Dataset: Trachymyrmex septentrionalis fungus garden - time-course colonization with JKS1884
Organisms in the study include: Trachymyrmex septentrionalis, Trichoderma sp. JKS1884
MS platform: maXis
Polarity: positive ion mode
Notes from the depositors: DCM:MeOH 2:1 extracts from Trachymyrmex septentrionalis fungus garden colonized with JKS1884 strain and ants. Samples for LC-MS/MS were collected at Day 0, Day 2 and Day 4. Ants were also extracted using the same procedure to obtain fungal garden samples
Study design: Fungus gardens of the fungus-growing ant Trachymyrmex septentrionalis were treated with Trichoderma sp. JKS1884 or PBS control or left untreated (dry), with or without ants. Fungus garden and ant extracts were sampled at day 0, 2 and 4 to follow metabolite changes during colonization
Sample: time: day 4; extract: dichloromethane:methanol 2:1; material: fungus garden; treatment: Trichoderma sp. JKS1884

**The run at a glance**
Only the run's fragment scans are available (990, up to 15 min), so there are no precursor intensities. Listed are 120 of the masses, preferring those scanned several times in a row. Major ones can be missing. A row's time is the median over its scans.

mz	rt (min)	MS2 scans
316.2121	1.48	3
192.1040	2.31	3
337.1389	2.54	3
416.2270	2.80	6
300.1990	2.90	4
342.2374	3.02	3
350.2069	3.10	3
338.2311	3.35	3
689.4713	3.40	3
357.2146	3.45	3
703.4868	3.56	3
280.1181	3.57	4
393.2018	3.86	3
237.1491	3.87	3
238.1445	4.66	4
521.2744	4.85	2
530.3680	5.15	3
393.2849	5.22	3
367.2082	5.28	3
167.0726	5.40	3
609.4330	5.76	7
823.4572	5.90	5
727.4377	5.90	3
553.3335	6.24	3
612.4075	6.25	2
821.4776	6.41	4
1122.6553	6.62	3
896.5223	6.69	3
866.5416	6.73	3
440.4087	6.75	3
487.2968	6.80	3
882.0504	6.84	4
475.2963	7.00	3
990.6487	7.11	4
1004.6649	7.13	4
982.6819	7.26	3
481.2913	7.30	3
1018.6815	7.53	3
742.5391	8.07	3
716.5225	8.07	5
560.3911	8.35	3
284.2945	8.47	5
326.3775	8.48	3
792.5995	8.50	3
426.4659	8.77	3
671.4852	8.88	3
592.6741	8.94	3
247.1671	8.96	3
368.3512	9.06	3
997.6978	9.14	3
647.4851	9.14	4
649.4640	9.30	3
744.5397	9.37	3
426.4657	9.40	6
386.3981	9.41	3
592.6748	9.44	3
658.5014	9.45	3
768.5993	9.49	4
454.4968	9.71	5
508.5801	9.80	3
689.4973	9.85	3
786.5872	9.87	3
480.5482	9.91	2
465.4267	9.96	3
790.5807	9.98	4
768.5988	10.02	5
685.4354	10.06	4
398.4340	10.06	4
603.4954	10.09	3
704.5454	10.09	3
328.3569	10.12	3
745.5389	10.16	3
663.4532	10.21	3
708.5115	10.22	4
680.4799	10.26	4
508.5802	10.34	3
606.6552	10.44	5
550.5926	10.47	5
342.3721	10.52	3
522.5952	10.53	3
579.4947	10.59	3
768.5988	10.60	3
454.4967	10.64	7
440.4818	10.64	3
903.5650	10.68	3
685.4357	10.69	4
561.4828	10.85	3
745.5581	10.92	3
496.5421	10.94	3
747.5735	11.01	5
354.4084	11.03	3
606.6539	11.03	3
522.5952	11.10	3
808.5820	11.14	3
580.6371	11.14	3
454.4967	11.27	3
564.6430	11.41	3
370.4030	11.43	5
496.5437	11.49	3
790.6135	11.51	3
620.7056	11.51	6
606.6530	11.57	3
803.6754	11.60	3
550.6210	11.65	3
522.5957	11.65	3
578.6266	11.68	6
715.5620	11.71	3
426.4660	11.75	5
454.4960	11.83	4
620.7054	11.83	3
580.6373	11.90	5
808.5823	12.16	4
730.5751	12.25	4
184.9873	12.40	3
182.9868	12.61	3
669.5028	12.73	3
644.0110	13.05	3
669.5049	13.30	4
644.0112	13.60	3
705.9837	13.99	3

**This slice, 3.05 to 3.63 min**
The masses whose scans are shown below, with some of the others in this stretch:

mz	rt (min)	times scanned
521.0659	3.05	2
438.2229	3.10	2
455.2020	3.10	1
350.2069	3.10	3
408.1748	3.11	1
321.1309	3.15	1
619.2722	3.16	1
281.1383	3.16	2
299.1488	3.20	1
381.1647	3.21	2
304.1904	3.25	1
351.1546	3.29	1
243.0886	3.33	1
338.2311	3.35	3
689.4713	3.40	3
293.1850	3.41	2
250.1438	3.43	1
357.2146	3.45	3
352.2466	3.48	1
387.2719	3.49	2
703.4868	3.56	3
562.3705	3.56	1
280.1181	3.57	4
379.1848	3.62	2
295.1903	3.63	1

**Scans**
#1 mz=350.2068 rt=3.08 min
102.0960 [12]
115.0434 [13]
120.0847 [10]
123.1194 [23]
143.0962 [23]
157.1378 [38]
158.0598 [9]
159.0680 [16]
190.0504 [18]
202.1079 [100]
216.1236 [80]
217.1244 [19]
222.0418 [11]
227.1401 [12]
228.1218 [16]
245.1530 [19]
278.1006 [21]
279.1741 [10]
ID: Ion formula probably C18H28N3O4+. This scan alone may not settle the call. Confidence 0.72.
Peak assignments: m/z 158.0598 C10H8NO+; m/z 159.0680 C10H9NO+•; m/z 190.0504 C10H8NO3+; m/z 202.1079 C9H16NO4+; m/z 216.1236 C10H18NO4+; m/z 227.1401 C11H19N2O3+; m/z 245.1530 C14H19N3O+•
Structure candidates for C18H27N3O4 [M+H]+, most likely first: Ala-Phe-Leu, CC(C)CC(NC(=O)C(Cc1ccccc1)NC(=O)C(C)N)C(=O)O 0.09; Ala-Phe-Ile, CCC(C)C(NC(=O)C(Cc1ccccc1)NC(=O)C(C)N)C(=O)O 0.05; none of these 0.86

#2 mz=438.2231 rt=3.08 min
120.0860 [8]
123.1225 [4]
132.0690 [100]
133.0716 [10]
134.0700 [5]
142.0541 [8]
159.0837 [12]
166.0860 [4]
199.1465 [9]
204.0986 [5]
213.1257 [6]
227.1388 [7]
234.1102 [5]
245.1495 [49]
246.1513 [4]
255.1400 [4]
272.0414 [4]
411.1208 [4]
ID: C21H32N3O7+; most likely C21H31N3O7 as [M+H]+. No structure assigned. Confidence 0.89.
Peak assignments: m/z 132.0690 C8H8N2+•; m/z 199.1465 C10H19N2O2+; m/z 204.0986 C7H14N3O4+; m/z 213.1257 C10H17N2O3+; m/z 227.1388 C11H19N2O3+; m/z 234.1102 C8H16N3O5+; m/z 245.1495 C11H21N2O4+; m/z 255.1400 C17H19O2+

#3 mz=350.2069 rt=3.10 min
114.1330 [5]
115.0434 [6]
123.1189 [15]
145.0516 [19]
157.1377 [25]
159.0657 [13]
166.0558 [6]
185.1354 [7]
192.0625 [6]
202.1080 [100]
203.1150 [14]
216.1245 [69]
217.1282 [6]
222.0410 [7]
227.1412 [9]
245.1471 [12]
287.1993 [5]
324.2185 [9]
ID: Ion formula probably C18H28N3O4+. This scan alone may not settle the call. Confidence 0.73.
Peak assignments: m/z 159.0657 C7H11O4+; m/z 202.1080 C9H16NO4+; m/z 216.1245 C10H18NO4+; m/z 227.1412 C11H19N2O3+
Structure candidates for C18H27N3O4 [M+H]+, most likely first: Ala-Phe-Leu, CC(C)CC(NC(=O)C(Cc1ccccc1)NC(=O)C(C)N)C(=O)O 0.09; Ala-Phe-Ile, CCC(C)C(NC(=O)C(Cc1ccccc1)NC(=O)C(C)N)C(=O)O 0.05; none of these 0.86

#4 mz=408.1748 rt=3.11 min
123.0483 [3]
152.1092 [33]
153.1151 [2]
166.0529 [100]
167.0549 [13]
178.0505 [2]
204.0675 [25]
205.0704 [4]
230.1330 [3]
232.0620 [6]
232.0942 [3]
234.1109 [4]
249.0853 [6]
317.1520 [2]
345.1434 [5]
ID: Ion formula probably C19H26N3O7+. Confidence 0.60.
Peak assignments: m/z 166.0529 C11H6N2+•; m/z 204.0675 C11H10NO3+; m/z 232.0620 C12H10NO4+

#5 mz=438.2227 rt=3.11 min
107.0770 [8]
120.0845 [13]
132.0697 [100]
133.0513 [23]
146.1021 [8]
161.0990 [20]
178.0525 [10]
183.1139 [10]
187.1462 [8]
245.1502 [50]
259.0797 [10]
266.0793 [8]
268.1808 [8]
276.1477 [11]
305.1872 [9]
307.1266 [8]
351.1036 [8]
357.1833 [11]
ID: C21H32N3O7+; most likely C21H31N3O7 as [M+H]+. No structure assigned. Confidence 0.75.
Peak assignments: m/z 132.0697 C8H8N2+•; m/z 133.0513 C5H9O4+; m/z 183.1139 C9H15N2O2+; m/z 187.1462 C9H19N2O2+; m/z 245.1502 C11H21N2O4+; m/z 259.0797 C9H13N3O6+•; m/z 266.0793 C11H12N3O5+; m/z 268.1808 C17H22N3+; m/z 276.1477 C15H20N2O3+•; m/z 305.1872 C17H25N2O3+; m/z 357.1833 C20H25N2O4+
Structure candidates for C21H31N3O7 [M+H]+, most likely first: CC(C)CC(NC(=O)C(N)CC(CO)C(=O)O)C(=O)NC(Cc1ccccc1)C(=O)O (in silico) 0.05; COCC(=O)NCC1OC(CC(=O)N2CCN(c3ccccc3OC)CC2)C(O)C1O 0.05; none of these 0.90

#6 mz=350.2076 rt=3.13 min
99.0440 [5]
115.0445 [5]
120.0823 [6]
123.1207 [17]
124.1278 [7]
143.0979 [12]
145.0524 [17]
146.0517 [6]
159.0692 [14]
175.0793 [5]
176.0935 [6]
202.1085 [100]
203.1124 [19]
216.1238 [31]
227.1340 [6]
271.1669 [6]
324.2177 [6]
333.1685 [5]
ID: Ion formula probably C18H28N3O4+. This scan alone may not settle the call. Confidence 0.73.
Peak assignments: m/z 99.0440 C5H7O2+; m/z 120.0823 C8H10N+; m/z 145.0524 C9H7NO+•; m/z 159.0692 C10H9NO+•; m/z 176.0935 C7H14NO4+; m/z 202.1085 C9H16NO4+; m/z 216.1238 C10H18NO4+; m/z 271.1669 C13H23N2O4+ (loss of C5H5N)
Structure candidates for C18H27N3O4 [M+H]+, most likely first: Ala-Phe-Leu, CC(C)CC(NC(=O)C(Cc1ccccc1)NC(=O)C(C)N)C(=O)O 0.09; Ala-Phe-Ile, CCC(C)C(NC(=O)C(Cc1ccccc1)NC(=O)C(C)N)C(=O)O 0.05; none of these 0.86

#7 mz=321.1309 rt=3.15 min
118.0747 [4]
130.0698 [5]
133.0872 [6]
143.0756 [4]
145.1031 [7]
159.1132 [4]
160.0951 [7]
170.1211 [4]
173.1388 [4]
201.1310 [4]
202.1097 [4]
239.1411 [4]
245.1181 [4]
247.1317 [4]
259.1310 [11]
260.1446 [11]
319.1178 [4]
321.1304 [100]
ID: Ion formula probably C15H22NaO6+. Another ion of the same compound would help confirm this.

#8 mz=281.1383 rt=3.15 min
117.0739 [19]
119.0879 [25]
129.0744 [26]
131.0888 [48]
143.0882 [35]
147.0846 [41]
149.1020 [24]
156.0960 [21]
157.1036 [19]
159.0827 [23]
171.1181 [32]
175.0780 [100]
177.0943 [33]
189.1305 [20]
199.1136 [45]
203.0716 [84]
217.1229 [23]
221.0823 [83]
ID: Neutral losses: CH2O2 + H2O to 217.1229, C6H10O5 to 119.0879. By mass alone: 171.1181 C13H15+. No confident formula. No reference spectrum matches.

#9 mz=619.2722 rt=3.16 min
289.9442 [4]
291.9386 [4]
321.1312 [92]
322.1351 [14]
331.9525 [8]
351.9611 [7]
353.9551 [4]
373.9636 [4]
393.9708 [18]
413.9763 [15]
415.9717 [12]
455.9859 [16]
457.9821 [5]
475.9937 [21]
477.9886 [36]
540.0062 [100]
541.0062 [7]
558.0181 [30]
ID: Ion formula probably C30H44NaO12+. Another ion of the same compound would help confirm this. Much of the strong signal is not assigned to this ion.

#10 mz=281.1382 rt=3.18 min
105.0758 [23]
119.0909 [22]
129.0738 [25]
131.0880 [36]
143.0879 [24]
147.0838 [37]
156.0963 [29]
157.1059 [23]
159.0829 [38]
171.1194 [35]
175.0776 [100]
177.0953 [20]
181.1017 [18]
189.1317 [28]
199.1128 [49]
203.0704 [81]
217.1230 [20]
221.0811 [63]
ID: Ion formula probably C15H21O5+. Another ion of the same compound would help confirm this. Much of the strong signal is not assigned to this ion.

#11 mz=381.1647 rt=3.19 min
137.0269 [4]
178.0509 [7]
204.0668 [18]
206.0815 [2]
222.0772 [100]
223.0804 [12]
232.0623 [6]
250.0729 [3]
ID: C18H25N2O7+; most likely C18H24N2O7 as [M+H]+. No structure assigned. Confidence 0.81. Class: Carboxylic acids and derivatives.
Peak assignments: m/z 178.0509 C9H8NO3+; m/z 204.0668 C11H10NO3+; m/z 222.0772 C11H12NO4+; m/z 232.0623 C12H10NO4+

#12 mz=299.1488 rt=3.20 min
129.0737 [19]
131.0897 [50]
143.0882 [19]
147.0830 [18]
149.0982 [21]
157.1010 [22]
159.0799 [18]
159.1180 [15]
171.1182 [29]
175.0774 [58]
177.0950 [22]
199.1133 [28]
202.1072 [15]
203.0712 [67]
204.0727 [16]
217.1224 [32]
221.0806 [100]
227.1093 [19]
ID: [M+H]+ of C15H22O6, probably Hydroheptilidic-acid, CC(C)C1CCC2(O)COC(=O)C2C1C=C(CO)C(=O)O. This scan alone may not settle the call. Confidence 0.73.
Peak assignments: m/z 157.1010 C12H13+; m/z 159.1180 C12H15+; m/z 171.1182 C13H15+; m/z 199.1133 C14H15O+; m/z 203.0712 C12H11O3+; m/z 217.1224 C14H17O2+; m/z 221.0806 C12H13O4+; m/z 227.1093 C15H15O2+
Structure candidates for C15H22O6 [M+H]+, most likely first: Hydroheptilidic-acid, CC(C)C1CCC2(O)COC(=O)C2C1C=C(CO)C(=O)O 0.73; CC(C)C1CCC(O)(CO)C2C(=O)OCC(C(=O)O)=CC12 0.06; none of these 0.21

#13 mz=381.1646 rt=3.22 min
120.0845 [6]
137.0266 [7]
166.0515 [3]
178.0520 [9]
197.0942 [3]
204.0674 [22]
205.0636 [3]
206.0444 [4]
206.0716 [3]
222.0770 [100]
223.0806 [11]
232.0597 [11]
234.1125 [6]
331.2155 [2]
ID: C18H25N2O7+; most likely C18H24N2O7 as [M+H]+. No structure assigned. Confidence 0.78. Class: Carboxylic acids and derivatives.
Peak assignments: m/z 178.0520 C9H8NO3+; m/z 204.0674 C11H10NO3+; m/z 222.0770 C11H12NO4+; m/z 232.0597 C9H12O7+•; m/z 234.1125 C13H16NO3+

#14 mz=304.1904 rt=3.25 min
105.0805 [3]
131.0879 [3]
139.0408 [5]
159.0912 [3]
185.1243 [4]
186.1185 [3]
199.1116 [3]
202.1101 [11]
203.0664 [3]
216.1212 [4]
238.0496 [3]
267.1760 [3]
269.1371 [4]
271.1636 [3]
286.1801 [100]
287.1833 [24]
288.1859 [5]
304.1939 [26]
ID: Ion formula probably C18H26NO3+. This scan alone may not settle the call. Confidence 0.82.
Peak assignments: m/z 139.0408 C7H7O3+; m/z 286.1801 C18H24NO2+ (loss of H2O); m/z 304.1939 C18H26NO3+ precursor

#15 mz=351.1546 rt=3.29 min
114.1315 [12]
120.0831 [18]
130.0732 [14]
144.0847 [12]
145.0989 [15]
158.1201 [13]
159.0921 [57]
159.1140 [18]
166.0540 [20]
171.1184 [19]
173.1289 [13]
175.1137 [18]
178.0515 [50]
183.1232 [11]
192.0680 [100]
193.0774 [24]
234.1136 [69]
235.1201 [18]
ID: C17H23N2O6+; most likely C17H22N2O6 as [M+H]+. No structure assigned. This scan alone may not settle the call. Confidence 0.71.
Peak assignments: m/z 145.0989 C6H13N2O2+; m/z 159.0921 C10H11N2+; m/z 159.1140 C7H15N2O2+; m/z 166.0540 C11H6N2+•; m/z 171.1184 C13H15+; m/z 173.1289 C8H17N2O2+; m/z 175.1137 C12H15O+; m/z 178.0515 C9H8NO3+; m/z 192.0680 C13H8N2+•; m/z 193.0774 C13H9N2+; m/z 234.1136 C13H16NO3+; m/z 235.1201 C10H19O6+
Structure candidates for C17H22N2O6 [M+H]+, most likely first: CC(C)CC(C(=O)NC(C)C(=O)O)N1Cc2c(O)cc(O)cc2C1=O (in silico) 0.11; none of these 0.89

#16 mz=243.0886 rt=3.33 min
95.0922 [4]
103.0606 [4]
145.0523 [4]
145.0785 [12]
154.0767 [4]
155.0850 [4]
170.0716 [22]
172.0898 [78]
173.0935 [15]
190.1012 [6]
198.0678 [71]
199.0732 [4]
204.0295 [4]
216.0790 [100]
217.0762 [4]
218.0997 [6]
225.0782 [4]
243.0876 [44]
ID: [M+H]+ of C12H10N4O2, probably lumichrome, Cc1cc2nc3[nH]c(=O)[nH]c(=O)c3nc2cc1C. Confidence 0.86. Class: Pteridines and derivatives.
Peak assignments: m/z 145.0523 C7H5N4+ (loss of C5H6O2); m/z 170.0716 C10H8N3+ (loss of C2H3NO2); m/z 198.0678 C11H8N3O+ (loss of CH3NO); m/z 216.0790 C11H10N3O2+ (loss of HCN); m/z 225.0782 C12H9N4O+ (loss of H2O); m/z 243.0876 C12H11N4O2+ precursor
Structure candidates for C12H10N4O2 [M+H]+, most likely first: lumichrome, Cc1cc2nc3[nH]c(=O)[nH]c(=O)c3nc2cc1C 0.86; none of these 0.14

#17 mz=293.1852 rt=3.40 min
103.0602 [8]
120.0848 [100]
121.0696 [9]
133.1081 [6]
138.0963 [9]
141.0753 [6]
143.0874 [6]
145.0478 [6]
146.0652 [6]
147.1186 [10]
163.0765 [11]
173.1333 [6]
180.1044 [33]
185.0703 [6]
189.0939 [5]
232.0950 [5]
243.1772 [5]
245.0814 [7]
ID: C16H25N2O3+; most likely C16H24N2O3 as [M+H]+. No structure assigned. Much of the strong signal is not assigned to this ion.

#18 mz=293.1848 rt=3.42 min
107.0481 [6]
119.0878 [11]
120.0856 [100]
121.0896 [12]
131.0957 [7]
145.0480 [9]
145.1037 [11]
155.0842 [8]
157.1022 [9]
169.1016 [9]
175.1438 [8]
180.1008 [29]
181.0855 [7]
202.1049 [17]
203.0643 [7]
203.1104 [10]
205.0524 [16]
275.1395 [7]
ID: C16H25N2O3+; most likely C16H24N2O3 as [M+H]+. No structure assigned. Much of the strong signal is not assigned to this ion.

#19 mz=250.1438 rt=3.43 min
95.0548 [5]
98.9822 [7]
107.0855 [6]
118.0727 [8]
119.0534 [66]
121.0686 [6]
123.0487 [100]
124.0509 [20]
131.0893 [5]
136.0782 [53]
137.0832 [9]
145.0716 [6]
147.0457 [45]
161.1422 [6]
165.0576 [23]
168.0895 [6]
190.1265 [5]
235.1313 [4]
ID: The ion is C14H20NO3+. Much of the strong signal is not assigned to this ion.

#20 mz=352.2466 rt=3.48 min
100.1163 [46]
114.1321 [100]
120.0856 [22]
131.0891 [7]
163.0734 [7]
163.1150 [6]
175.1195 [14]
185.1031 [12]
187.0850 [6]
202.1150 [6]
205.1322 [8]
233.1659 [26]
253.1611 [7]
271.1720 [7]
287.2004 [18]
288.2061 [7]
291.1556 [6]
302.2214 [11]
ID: Ion formula probably C20H34NO4+. This scan alone may not settle the call. Much of the strong signal is not assigned to this ion.

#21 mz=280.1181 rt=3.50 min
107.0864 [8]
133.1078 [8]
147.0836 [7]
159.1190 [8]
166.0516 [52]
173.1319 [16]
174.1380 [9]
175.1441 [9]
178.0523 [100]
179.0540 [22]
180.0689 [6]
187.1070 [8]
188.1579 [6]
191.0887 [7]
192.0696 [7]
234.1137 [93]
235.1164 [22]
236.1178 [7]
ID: The ion is C14H18NO5+. This scan alone may not settle the call.

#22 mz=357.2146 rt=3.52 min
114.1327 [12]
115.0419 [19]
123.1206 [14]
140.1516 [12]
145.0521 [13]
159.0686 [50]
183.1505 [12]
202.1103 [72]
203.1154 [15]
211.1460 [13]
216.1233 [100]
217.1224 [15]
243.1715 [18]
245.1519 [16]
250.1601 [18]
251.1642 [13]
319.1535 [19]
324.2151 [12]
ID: No confident formula. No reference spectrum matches.

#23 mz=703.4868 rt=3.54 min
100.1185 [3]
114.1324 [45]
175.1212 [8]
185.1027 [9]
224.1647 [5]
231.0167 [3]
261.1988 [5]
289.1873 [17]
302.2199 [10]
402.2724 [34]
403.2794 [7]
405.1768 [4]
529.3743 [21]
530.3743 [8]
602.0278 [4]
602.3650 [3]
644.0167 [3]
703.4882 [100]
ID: Ion formula probably C36H63N8O6+. Confidence 0.67.
Peak assignments: m/z 224.1647 C13H22NO2+; m/z 261.1988 C16H25N2O+; m/z 302.2199 C13H28N5O3+; m/z 402.2724 C18H36N5O5+; m/z 403.2794 C16H35N8O4+; m/z 405.1768 C19H25N4O6+; m/z 703.4882 C36H63N8O6+ precursor
Structure candidates for C36H62N8O6 [M+H]+, most likely first: CCC(C)C(C(=O)NC(CCCN=C(N)N)C(=O)O)N(C)C(=O)C(CC(C)C)NC(=O)C(Cc1ccccc1)NC(=O)C(CC(C)C)N(C)C 0.17; none of these 0.83

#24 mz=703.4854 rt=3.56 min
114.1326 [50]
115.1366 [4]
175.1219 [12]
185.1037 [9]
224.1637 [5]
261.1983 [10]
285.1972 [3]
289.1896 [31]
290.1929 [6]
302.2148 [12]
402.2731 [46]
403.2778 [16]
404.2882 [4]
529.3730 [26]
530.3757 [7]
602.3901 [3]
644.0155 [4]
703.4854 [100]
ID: Ion formula probably C36H63N8O6+. Confidence 0.67.
Peak assignments: m/z 185.1037 C7H13N4O2+; m/z 224.1637 C9H18N7+; m/z 261.1983 C16H25N2O+; m/z 285.1972 C18H25N2O+; m/z 302.2148 C19H28NO2+; m/z 402.2731 C18H36N5O5+; m/z 404.2882 C18H38N5O5+; m/z 529.3730 C25H49N6O6+; m/z 703.4854 C36H63N8O6+ precursor
Structure candidates for C36H62N8O6 [M+H]+, most likely first: CCC(C)C(C(=O)NC(CCCN=C(N)N)C(=O)O)N(C)C(=O)C(CC(C)C)NC(=O)C(Cc1ccccc1)NC(=O)C(CC(C)C)N(C)C 0.17; none of these 0.83

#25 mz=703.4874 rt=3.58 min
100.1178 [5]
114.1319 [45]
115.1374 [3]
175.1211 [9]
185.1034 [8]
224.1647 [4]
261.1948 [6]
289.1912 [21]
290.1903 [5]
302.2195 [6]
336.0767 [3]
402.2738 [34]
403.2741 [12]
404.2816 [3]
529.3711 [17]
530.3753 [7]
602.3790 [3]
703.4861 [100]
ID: Ion formula probably C36H63N8O6+. Confidence 0.67.
Peak assignments: m/z 185.1034 C7H13N4O2+; m/z 224.1647 C13H22NO2+; m/z 290.1903 C21H24N+; m/z 302.2195 C13H28N5O3+; m/z 402.2738 C18H36N5O5+; m/z 403.2741 C22H35N4O3+; m/z 529.3711 C25H49N6O6+; m/z 703.4861 C36H63N8O6+ precursor
Structure candidates for C36H62N8O6 [M+H]+, most likely first: CCC(C)C(C(=O)NC(CCCN=C(N)N)C(=O)O)N(C)C(=O)C(CC(C)C)NC(=O)C(Cc1ccccc1)NC(=O)C(CC(C)C)N(C)C 0.17; none of these 0.83

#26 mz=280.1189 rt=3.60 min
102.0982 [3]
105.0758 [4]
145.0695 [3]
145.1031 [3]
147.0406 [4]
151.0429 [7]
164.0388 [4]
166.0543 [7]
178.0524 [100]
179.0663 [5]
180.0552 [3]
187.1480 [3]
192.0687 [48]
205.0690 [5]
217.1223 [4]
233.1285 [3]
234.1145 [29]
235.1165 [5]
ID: The ion is C14H18NO5+. This scan alone may not settle the call. Much of the strong signal is not assigned to this ion.

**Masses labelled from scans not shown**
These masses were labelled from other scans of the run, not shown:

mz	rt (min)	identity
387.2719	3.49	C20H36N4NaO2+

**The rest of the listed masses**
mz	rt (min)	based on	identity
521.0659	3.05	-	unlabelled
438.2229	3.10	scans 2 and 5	probably C21H31N3O7 [M+H]+
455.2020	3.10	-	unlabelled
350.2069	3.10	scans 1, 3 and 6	tentatively C18H28N3O4+
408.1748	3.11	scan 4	tentatively C19H26N3O7+
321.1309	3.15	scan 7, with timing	probably [M+Na]+ of the molecule that gives 299.1488 (likely Hydroheptilidic-acid)
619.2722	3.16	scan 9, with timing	probably [2M+Na]+ of the molecule that gives 299.1488 (likely Hydroheptilidic-acid)
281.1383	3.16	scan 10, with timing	probably [M+H-H2O]+ of the molecule that gives 299.1488 (likely Hydroheptilidic-acid)
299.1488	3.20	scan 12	likely Hydroheptilidic-acid, C15H22O6 [M+H]+
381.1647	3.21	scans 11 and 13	probably C18H24N2O7 [M+H]+
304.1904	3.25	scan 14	tentatively C18H26NO3+
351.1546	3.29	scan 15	probably C17H22N2O6 [M+H]+
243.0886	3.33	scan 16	likely lumichrome, C12H10N4O2 [M+H]+
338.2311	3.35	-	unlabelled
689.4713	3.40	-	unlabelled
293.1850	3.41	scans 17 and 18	probably C16H24N2O3 [M+H]+ (the spectrum may be mixed)
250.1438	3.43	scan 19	probably C14H20NO3+ (the spectrum may be mixed)
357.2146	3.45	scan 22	unlabelled
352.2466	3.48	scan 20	tentatively C20H34NO4+ (the spectrum may be mixed)
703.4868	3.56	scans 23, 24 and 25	tentatively C36H63N8O6+
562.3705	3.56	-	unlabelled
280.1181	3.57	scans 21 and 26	probably C14H18NO5+
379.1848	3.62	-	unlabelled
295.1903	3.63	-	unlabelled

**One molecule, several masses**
- At 3.20 min, 4 masses probably come from one molecule, likely Hydroheptilidic-acid (C15H22O6): 299.1488 [M+H]+, 321.1309 [M+Na]+, 281.1383 [M+H-H2O]+ and 619.2722 [2M+Na]+.